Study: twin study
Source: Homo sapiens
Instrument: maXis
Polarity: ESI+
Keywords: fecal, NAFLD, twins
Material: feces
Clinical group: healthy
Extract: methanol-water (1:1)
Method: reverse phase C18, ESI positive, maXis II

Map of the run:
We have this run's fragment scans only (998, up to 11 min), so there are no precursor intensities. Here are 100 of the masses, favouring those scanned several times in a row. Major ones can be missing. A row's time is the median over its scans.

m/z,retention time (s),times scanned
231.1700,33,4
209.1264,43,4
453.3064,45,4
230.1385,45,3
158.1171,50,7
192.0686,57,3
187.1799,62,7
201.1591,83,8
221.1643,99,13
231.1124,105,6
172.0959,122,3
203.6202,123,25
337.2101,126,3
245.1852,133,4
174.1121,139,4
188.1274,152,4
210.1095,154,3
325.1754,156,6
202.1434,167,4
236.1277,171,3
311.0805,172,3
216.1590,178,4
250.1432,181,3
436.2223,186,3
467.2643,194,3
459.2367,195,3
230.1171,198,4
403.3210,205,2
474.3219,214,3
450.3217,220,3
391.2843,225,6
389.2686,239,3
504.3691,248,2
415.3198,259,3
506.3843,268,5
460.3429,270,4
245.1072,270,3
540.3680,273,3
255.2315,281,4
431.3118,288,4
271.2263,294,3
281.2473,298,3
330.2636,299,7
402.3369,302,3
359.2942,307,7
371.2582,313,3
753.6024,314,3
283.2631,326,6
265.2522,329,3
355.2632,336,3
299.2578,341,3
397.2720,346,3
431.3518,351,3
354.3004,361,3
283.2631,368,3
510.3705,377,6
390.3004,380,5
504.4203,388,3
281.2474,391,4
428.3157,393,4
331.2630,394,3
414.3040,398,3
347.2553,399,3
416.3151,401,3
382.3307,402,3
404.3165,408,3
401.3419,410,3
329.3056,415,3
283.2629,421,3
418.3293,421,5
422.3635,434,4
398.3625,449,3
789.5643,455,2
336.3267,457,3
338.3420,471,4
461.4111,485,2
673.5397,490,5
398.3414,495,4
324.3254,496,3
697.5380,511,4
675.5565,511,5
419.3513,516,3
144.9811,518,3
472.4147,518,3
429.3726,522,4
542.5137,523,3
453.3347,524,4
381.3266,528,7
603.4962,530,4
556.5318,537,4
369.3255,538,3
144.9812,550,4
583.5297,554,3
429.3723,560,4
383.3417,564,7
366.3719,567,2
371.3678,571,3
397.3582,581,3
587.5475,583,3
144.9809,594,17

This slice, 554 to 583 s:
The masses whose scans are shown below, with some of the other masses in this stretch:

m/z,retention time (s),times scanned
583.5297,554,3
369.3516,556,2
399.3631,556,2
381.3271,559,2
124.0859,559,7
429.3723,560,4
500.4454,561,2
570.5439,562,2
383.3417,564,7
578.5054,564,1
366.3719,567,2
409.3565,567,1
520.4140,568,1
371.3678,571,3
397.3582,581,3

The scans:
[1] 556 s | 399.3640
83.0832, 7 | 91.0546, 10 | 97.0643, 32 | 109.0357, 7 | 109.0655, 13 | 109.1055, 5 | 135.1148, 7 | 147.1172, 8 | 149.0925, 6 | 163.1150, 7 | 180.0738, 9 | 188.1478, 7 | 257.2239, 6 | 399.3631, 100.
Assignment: Small ions: 91.0546 C7H7+. Often a marker: 91.0546 (benzyl or tropylium); isomers are possible.

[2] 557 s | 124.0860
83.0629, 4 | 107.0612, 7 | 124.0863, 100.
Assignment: Tentative composition C6H10N3+. This scan alone may not settle the call.

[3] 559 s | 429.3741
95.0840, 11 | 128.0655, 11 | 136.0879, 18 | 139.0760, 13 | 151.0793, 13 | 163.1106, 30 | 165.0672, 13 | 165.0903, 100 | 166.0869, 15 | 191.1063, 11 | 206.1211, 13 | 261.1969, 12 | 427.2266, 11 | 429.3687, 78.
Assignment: Tentative composition C29H49O2+.
Assigned peaks:
429.3687 C29H49O2+ precursor
191.1063 C12H15O2+
165.0903 C10H13O2+
163.1106 C11H15O+
136.0879 C9H12O+•

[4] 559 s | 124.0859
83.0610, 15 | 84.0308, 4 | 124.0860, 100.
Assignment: The ion is C6H10N3+. This scan alone may not settle the call.

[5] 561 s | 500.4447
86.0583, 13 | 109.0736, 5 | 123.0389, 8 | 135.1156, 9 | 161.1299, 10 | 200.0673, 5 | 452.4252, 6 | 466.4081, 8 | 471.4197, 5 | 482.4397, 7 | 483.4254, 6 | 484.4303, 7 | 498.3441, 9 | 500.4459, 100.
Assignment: Small ions: 135.1156 C10H15+.

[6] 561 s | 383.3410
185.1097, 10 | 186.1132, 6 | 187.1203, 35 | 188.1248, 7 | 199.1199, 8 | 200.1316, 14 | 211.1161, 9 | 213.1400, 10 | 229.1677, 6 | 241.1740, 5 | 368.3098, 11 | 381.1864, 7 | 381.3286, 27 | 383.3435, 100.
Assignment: No confident match or formula.

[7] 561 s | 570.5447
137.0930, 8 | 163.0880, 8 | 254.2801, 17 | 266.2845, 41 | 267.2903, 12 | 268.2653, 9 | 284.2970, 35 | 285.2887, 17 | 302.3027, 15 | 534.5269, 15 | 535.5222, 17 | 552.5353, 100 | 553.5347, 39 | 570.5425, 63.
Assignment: The ion is C35H72NO4+. This scan alone may not settle the call.

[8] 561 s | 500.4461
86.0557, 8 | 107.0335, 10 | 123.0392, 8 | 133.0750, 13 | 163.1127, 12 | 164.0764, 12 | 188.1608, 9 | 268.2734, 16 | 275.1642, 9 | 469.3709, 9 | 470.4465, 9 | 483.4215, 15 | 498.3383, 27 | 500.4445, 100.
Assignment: Tentative composition C33H58NO2+.

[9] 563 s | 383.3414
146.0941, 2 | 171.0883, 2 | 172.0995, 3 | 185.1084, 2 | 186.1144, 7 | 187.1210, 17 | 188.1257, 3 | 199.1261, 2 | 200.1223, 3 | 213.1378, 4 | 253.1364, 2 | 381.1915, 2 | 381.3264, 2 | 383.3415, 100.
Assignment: Tentative composition C26H43N2+.
Assigned peaks:
383.3415 C26H43N2+ precursor
213.1378 C14H17N2+
187.1210 C12H15N2+
186.1144 C12H14N2+•
172.0995 C11H12N2+•

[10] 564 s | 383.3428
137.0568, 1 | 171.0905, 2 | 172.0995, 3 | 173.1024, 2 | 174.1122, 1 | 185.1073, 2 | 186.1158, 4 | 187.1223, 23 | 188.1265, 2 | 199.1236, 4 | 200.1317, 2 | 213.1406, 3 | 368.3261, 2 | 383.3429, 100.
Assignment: Small ions: 174.1122 C8H16NO3+, 171.0905 C11H11N2+. Candidate ion formulas, none certain: C26H43N2+, score 0.30.

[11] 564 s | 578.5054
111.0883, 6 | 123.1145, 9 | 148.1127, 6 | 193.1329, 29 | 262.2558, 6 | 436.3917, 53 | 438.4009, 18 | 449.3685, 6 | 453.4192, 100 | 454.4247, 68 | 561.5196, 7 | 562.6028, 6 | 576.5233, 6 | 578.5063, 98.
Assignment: Unknown.

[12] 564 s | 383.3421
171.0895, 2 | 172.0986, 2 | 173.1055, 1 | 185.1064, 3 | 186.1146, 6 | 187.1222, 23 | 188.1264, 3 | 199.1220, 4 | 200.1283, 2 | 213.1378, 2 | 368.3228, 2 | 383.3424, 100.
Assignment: Tentative composition C26H43N2+.
Assigned peaks:
383.3424 C26H43N2+ precursor
213.1378 C14H17N2+
199.1220 C13H15N2+
187.1222 C12H15N2+
186.1146 C12H14N2+•
185.1064 C12H13N2+
173.1055 C11H13N2+

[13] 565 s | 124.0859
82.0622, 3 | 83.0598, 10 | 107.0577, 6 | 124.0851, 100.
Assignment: The ion is C6H10N3+. Likely class: Diazines. This scan alone may not settle the call.
Assigned peaks:
124.0851 C6H10N3+ precursor
83.0598 C4H7N2+ (C2H3N lost)

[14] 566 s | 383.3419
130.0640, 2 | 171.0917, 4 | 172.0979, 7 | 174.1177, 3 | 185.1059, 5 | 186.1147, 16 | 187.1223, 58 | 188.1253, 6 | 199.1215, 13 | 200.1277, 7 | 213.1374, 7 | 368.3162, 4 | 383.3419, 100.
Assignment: Tentative composition C26H43N2+.
Assigned peaks:
383.3419 C26H43N2+ precursor
213.1374 C14H17N2+
199.1215 C13H15N2+
187.1223 C12H15N2+
186.1147 C12H14N2+•
185.1059 C12H13N2+
172.0979 C11H12N2+•
171.0917 C11H11N2+

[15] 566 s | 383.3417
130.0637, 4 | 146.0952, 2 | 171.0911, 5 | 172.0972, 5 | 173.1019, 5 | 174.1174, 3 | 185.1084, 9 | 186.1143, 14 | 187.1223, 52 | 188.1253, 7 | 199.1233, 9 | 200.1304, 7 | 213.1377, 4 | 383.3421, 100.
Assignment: Tentative composition C26H43N2+. This scan alone may not settle the call.
Assigned peaks:
383.3421 C26H43N2+ precursor
213.1377 C14H17N2+
200.1304 C13H16N2+•
187.1223 C12H15N2+
186.1143 C12H14N2+•
171.0911 C11H11N2+
146.0952 C10H12N+
130.0637 C9H8N+

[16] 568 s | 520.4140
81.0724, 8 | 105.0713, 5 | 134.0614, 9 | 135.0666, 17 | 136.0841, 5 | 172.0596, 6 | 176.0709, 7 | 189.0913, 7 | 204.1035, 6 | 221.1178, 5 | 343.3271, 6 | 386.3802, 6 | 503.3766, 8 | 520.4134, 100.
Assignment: Unknown.

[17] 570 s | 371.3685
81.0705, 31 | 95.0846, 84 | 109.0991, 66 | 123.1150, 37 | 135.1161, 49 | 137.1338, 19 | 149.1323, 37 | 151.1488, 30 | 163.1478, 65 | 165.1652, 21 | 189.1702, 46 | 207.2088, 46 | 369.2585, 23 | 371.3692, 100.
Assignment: Small ions: 163.1478 C12H19+, 149.1323 C11H17+, 135.1161 C10H15+, 95.0846 C7H11+.

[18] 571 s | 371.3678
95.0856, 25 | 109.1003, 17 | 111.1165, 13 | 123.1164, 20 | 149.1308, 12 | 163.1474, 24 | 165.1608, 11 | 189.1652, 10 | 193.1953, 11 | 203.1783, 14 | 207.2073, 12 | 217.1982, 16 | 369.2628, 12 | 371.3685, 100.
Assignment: Candidate ion formulas, none certain: C27H47+, score 0.52. Assuming C27H47+: fragment formulas: 203.1783 C15H23+, 163.1474 C12H19+, 149.1308 C11H17+, 123.1164 C9H15+, 111.1165 C8H15+, 109.1003 C8H13+, 95.0856 C7H11+.

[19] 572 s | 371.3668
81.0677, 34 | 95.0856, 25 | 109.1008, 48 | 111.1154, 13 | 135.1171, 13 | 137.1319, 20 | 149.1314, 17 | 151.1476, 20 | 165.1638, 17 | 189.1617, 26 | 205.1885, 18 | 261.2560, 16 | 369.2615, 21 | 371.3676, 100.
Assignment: The ion is C27H47+.
Assigned peaks:
371.3676 C27H47+ precursor
261.2560 C19H33+
189.1617 C14H21+
165.1638 C12H21+
151.1476 C11H19+
149.1314 C11H17+
137.1319 C10H17+
135.1171 C10H15+
111.1154 C8H15+
109.1008 C8H13+
95.0856 C7H11+

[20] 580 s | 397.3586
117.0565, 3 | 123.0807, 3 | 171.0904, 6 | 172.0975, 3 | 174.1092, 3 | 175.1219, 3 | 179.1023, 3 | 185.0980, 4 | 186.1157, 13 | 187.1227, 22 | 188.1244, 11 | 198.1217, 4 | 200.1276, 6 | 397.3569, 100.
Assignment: Tentative composition C27H45N2+. This scan alone may not settle the call.

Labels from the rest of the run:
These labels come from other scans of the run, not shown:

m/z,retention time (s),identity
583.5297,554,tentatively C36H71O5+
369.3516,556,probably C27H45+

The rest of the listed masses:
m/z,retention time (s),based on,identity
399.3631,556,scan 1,no label
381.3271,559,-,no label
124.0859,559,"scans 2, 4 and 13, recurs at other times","tentatively C6H10N3+ (perhaps background, or a peak's tail)"
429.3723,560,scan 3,tentatively C29H49O2+
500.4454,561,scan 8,tentatively C33H58NO2+
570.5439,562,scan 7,probably C35H72NO4+
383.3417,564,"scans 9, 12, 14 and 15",tentatively C26H43N2+
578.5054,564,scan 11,no label
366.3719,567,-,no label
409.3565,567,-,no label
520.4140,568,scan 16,no label
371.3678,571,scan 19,C27H47+
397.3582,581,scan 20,tentatively C27H45N2+